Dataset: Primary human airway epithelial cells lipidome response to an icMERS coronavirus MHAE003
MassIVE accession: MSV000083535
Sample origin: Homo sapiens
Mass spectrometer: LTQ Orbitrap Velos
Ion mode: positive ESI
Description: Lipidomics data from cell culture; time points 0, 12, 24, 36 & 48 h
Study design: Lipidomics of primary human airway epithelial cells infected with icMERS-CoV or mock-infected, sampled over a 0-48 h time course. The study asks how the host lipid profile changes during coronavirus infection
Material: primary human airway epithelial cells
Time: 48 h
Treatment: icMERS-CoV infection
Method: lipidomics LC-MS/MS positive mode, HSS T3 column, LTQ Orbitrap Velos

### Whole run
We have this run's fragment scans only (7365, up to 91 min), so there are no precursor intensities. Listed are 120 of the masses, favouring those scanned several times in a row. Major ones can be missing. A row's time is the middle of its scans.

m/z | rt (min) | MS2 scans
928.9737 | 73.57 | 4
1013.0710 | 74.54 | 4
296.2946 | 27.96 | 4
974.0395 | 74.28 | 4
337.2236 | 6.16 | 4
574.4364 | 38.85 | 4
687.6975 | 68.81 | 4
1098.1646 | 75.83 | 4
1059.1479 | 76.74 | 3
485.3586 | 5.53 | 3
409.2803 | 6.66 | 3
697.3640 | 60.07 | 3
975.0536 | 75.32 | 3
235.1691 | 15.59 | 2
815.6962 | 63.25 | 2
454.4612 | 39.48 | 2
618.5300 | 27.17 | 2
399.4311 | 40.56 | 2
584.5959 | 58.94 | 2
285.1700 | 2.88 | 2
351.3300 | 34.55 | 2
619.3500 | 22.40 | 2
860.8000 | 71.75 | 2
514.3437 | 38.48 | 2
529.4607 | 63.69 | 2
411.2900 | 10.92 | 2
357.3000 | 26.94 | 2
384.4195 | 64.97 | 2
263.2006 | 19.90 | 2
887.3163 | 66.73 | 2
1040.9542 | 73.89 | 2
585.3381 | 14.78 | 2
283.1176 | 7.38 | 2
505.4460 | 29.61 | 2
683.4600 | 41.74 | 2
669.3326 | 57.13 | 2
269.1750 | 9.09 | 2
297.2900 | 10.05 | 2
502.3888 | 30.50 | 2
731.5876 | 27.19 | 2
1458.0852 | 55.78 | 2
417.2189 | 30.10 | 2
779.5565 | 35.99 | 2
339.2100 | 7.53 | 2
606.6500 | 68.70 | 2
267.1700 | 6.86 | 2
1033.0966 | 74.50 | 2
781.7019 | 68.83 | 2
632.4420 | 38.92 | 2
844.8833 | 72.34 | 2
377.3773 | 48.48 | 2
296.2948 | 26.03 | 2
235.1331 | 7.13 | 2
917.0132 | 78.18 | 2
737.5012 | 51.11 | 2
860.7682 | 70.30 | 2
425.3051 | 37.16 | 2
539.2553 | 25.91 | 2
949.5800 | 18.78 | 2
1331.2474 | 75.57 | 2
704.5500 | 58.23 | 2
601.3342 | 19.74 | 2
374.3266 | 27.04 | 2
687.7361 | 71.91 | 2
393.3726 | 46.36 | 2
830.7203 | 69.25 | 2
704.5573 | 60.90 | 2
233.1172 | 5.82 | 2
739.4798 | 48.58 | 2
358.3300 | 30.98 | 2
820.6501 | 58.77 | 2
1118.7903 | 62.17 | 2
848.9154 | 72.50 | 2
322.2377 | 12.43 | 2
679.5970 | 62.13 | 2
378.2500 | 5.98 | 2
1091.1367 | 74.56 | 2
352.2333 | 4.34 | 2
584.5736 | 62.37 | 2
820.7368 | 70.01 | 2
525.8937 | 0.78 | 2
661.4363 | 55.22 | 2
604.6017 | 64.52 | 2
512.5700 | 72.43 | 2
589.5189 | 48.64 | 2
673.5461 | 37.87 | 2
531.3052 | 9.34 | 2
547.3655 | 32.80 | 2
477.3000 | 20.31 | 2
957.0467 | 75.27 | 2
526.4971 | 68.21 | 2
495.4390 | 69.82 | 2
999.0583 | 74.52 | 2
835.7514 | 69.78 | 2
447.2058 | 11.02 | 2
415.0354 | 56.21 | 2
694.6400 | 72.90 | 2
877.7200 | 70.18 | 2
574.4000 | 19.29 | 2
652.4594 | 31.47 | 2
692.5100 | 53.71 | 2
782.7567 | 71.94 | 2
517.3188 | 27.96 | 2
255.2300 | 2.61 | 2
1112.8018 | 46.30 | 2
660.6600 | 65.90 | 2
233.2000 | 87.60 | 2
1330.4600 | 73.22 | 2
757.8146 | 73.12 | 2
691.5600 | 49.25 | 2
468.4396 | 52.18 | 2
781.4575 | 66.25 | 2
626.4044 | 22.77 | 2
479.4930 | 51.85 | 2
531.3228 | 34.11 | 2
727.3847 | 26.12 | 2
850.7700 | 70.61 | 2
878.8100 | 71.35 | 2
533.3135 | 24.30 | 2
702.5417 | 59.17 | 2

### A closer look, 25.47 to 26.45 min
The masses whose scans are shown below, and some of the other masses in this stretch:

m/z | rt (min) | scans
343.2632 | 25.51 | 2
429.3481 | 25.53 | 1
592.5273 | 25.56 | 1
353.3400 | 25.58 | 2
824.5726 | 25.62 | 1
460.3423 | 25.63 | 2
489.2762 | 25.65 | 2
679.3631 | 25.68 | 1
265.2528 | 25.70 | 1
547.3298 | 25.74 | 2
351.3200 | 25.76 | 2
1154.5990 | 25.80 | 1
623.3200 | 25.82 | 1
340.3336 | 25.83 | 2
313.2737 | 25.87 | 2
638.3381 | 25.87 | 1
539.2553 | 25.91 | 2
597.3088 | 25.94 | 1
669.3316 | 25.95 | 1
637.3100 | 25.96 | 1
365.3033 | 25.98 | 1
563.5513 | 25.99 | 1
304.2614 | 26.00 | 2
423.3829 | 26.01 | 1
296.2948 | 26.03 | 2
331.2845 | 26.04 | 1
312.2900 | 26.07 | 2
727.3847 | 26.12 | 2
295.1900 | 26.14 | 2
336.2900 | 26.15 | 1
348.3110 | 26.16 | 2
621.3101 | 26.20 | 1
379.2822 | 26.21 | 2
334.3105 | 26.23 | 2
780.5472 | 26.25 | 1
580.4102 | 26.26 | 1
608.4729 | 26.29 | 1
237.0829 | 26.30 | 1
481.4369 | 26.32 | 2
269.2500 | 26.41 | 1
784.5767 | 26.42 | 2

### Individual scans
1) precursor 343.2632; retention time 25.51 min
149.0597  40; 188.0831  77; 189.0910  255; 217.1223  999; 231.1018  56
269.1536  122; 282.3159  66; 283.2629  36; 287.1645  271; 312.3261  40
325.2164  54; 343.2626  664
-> Ranked ion formulas (unconfirmed): C23H35O2+ 0.32.

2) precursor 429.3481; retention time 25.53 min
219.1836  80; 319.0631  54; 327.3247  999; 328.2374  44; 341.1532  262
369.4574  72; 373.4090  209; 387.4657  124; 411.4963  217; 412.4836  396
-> Ion formula probably C27H45N2O2+. This scan alone may not settle the call.

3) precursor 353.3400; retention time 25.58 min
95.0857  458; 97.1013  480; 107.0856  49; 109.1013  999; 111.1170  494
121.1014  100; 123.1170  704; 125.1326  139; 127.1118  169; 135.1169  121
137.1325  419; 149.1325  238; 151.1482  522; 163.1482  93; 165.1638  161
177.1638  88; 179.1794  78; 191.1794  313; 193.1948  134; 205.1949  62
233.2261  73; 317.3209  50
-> Ion C23H45O2+, likely [M+H]+ of C23H44O2; structure open.
Peak assignments: 95.0857: C7H11+; 97.1013: C7H13+; 107.0856: C8H11+; 109.1013: C8H13+; 111.1170: C8H15+; 121.1014: C9H13+; 123.1170: C9H15+; 125.1326: C9H17+; 127.1118: C8H15O+; 135.1169: C10H15+; 137.1325: C10H17+; 149.1325: C11H17+; 151.1482: C11H19+; 163.1482: C12H19+; 165.1638: C12H21+; 177.1638: C13H21+; 179.1794: C13H23+; 191.1794: C14H23+; 193.1948: C14H25+; 317.3209: C23H41+

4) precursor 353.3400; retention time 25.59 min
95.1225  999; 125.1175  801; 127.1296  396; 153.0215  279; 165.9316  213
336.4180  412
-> The ion is C23H45O2+. This scan alone may not settle the call. Much of the strong signal is not assigned to this ion.

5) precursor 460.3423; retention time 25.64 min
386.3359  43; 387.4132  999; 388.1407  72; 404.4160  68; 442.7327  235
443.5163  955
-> Ion formula probably C28H46NO4+. This scan alone may not settle the call. Much of the strong signal is not assigned to this ion.

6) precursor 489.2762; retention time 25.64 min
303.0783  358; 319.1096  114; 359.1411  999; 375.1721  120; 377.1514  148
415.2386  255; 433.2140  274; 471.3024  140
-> Ranked ion formulas (unconfirmed): C28H42O5P+ 0.21. Losses from the precursor: C4H8 to 433.2140.

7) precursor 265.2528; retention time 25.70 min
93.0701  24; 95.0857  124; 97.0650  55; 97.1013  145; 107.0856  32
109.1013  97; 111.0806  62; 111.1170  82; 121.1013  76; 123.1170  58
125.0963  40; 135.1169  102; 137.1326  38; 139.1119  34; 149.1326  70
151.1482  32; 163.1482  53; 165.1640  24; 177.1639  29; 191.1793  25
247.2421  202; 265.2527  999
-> The ion is C18H33O+. Class: Fatty Acyls.
Peak assignments: 93.0701: C7H9+; 95.0857: C7H11+; 97.0650: C6H9O+; 97.1013: C7H13+; 107.0856: C8H11+; 109.1013: C8H13+; 111.0806: C7H11O+; 111.1170: C8H15+; 121.1013: C9H13+; 123.1170: C9H15+; 125.0963: C8H13O+; 135.1169: C10H15+; 137.1326: C10H17+; 139.1119: C9H15O+; 149.1326: C11H17+; 151.1482: C11H19+; 163.1482: C12H19+; 165.1640: C12H21+; 177.1639: C13H21+; 191.1793: C14H23+; 247.2421: C18H31+; 265.2527: C18H33O+ (precursor)

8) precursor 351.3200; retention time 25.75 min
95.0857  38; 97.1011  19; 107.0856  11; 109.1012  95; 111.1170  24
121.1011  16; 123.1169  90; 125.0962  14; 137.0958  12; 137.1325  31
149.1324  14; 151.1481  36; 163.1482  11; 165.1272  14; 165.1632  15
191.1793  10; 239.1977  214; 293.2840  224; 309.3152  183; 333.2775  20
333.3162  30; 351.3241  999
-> Small ions: 151.1481 C11H19+, 149.1324 C11H17+, 137.1325 C10H17+, 123.1169 C9H15+, 121.1011 C9H13+, 111.1170 C8H15+, 109.1012 C8H13+, 97.1011 C7H13+, 95.0857 C7H11+.

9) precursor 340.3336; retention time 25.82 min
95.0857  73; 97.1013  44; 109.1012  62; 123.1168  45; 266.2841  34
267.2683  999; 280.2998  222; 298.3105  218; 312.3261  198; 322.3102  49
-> Ranked ion formulas (unconfirmed): C20H42N3O+ 0.11. Small ions: 109.1012 C8H13+, 95.0857 C7H11+.

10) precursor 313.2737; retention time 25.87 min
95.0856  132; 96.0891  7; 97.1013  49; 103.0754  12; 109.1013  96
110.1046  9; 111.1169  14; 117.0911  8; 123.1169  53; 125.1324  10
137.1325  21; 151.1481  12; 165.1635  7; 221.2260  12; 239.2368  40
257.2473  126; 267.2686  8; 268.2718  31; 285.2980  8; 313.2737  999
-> The ion is C19H37O3+. Class: Glycerolipids.
Peak assignments: 95.0856: C7H11+; 97.1013: C7H13+; 103.0754: C5H11O2+; 109.1013: C8H13+; 111.1169: C8H15+; 117.0911: C6H13O2+; 123.1169: C9H15+; 125.1324: C9H17+; 137.1325: C10H17+; 151.1481: C11H19+; 165.1635: C12H21+; 221.2260: C16H29+; 239.2368: C16H31O+; 257.2473: C16H33O2+; 267.2686: C18H35O+; 313.2737: C19H37O3+ (precursor)

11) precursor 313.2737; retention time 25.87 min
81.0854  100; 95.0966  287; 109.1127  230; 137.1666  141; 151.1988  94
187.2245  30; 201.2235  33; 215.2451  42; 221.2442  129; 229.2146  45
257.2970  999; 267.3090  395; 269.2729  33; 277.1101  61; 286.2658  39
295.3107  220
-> The ion is C19H37O3+. This scan alone may not settle the call. Much of the strong signal is not assigned to this ion.

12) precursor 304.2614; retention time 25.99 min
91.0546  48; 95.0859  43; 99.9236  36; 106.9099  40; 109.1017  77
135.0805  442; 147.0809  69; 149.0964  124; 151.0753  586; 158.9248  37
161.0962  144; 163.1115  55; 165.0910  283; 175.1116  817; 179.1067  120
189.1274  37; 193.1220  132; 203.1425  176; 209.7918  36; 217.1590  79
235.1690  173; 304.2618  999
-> The ion is C18H35NNaO+. This ion alone may not settle the call.

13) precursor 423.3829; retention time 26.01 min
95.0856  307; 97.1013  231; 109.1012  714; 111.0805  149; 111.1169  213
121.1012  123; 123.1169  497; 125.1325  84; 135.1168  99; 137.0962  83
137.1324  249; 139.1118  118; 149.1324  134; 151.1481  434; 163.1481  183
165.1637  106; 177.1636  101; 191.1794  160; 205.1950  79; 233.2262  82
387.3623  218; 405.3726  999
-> The ion is C27H51O3+.
Peak assignments: 95.0856: C7H11+; 97.1013: C7H13+; 109.1012: C8H13+; 111.0805: C7H11O+; 111.1169: C8H15+; 121.1012: C9H13+; 123.1169: C9H15+; 125.1325: C9H17+; 135.1168: C10H15+; 137.0962: C9H13O+; 137.1324: C10H17+; 139.1118: C9H15O+; 149.1324: C11H17+; 151.1481: C11H19+; 163.1481: C12H19+; 165.1637: C12H21+; 177.1636: C13H21+; 191.1794: C14H23+; 205.1950: C15H25+; 233.2262: C17H29+; 387.3623: C27H47O+; 405.3726: C27H49O2+

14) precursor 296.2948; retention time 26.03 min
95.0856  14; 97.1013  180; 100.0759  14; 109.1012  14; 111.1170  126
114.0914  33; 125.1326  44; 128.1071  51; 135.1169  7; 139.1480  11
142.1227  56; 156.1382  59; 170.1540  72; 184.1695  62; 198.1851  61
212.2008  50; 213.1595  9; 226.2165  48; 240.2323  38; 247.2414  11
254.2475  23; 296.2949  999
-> Ion C19H38NO+, likely [M+H]+ of C19H37NO; structure open.
Peak assignments: 95.0856: C7H11+; 97.1013: C7H13+; 100.0759: C5H10NO+; 109.1012: C8H13+; 111.1170: C8H15+; 114.0914: C6H12NO+; 125.1326: C9H17+; 128.1071: C7H14NO+; 135.1169: C10H15+; 139.1480: C10H19+; 142.1227: C8H16NO+; 156.1382: C9H18NO+; 170.1540: C10H20NO+; 184.1695: C11H22NO+; 198.1851: C12H24NO+; 212.2008: C13H26NO+; 226.2165: C14H28NO+; 240.2323: C15H30NO+; 247.2414: C18H31+; 254.2475: C16H32NO+; 296.2949: C19H38NO+ (precursor)

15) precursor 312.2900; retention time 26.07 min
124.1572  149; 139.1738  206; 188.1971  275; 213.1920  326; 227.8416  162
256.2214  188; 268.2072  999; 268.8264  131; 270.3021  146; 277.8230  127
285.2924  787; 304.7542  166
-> The ion is C19H38NO2+. This scan alone may not settle the call. Much of the strong signal is not assigned to this ion.

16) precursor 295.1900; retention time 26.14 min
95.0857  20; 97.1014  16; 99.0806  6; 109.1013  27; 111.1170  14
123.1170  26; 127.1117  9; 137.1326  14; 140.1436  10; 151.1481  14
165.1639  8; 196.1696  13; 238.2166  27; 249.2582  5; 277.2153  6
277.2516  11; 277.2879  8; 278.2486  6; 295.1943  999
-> Small ions: 165.1639 C12H21+, 151.1481 C11H19+, 140.1436 C9H18N+, 137.1326 C10H17+, 123.1170 C9H15+, 111.1170 C8H15+, 109.1013 C8H13+, 97.1014 C7H13+, 95.0857 C7H11+.

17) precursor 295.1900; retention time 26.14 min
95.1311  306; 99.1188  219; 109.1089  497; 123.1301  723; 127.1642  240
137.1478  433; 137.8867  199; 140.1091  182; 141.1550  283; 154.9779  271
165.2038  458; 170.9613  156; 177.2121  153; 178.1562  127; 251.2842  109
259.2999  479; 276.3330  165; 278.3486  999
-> Ion formula probably C17H27O4+. This scan alone may not settle the call.

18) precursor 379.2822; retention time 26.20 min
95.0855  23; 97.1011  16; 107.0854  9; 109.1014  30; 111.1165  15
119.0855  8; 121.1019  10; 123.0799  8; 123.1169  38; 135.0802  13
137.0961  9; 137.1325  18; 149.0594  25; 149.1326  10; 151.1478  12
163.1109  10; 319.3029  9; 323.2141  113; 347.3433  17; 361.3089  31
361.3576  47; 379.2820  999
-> Small ions: 151.1478 C11H19+, 149.1326 C11H17+, 137.1325 C10H17+, 123.1169 C9H15+, 121.1019 C9H13+, 119.0855 C9H11+, 111.1165 C8H15+, 109.1014 C8H13+, 107.0854 C8H11+, 97.1011 C7H13+, 95.0855 C7H11+.

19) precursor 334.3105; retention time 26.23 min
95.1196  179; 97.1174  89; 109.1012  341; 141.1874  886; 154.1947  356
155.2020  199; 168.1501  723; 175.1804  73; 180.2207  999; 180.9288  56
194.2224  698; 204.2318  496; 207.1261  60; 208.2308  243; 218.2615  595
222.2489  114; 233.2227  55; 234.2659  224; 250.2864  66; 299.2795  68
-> The ion is C22H40NO+. This scan alone may not settle the call. Much of the strong signal is not assigned to this ion.

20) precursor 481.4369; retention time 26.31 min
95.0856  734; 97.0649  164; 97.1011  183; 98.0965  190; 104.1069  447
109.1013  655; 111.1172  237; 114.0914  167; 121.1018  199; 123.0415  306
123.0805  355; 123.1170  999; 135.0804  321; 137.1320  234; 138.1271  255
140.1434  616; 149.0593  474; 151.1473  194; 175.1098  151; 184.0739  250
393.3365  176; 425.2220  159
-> Ranked ion formulas (unconfirmed): C29H57N2O3+ 0.27. Small ions: 140.1434 C9H18N+, 137.1320 C10H17+, 123.1170 C9H15+, 121.1018 C9H13+, 111.1172 C8H15+, 109.1013 C8H13+, 104.1069 C5H14NO+, 98.0965 C6H12N+, 97.1011 C7H13+, 95.0856 C7H11+. Commonly read as 104.1069 (choline), though other structures fit.

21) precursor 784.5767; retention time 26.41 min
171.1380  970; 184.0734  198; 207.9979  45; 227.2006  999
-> [M+NH4]+ of C40H78O13; probably CCCCCCCCCCCC(=O)OCCOCCOCCOCCOCCOCCOCCOCCOCCOCCOC(=O)CCCCCCC or a near isomer. Class: Glycerolipids.
Peak assignments: 171.1380: C10H19O2+; 227.2006: C14H27O2+

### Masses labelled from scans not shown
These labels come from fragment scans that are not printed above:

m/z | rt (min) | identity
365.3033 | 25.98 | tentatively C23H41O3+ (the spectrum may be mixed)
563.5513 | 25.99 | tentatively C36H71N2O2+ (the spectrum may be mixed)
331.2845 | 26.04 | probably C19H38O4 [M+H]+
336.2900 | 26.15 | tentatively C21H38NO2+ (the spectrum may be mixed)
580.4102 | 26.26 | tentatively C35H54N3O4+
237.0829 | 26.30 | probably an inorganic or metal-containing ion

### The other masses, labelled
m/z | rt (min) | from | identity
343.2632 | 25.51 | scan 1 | unassigned
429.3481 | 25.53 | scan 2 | tentatively C27H45N2O2+
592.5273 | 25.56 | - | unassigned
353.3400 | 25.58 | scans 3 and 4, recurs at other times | probably C23H44O2 [M+H]+ (perhaps background, or a peak's tail)
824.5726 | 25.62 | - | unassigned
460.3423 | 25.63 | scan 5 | tentatively C28H46NO4+ (the spectrum may be mixed)
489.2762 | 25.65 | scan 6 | unassigned
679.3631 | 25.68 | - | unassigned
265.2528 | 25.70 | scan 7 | C18H33O+
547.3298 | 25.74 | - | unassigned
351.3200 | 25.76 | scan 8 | unassigned
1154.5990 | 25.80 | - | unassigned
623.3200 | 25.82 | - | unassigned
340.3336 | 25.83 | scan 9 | unassigned
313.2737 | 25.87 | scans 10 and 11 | C19H37O3+
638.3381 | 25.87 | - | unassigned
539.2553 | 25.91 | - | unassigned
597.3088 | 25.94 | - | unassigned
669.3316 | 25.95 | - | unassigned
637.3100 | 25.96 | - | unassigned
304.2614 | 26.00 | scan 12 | probably C18H35NNaO+
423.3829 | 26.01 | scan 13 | C27H51O3+
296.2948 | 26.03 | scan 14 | probably C19H37NO [M+H]+
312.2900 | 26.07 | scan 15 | probably C19H38NO2+ (the spectrum may be mixed)
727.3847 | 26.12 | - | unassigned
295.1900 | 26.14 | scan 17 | tentatively C17H27O4+
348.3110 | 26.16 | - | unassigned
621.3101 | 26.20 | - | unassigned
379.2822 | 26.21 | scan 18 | unassigned
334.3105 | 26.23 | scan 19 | probably C22H40NO+ (the spectrum may be mixed)
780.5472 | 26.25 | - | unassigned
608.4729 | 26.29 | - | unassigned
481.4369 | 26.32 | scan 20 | unassigned
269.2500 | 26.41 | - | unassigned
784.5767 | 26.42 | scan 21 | likely CCCCCCCCCCCC(=O)OCCOCCOCCOCCOCCOCCOCCOCCOCCOCCOC(=O)CCCCCCC or an isomer, C40H78O13 [M+NH4]+, usually a lab contaminant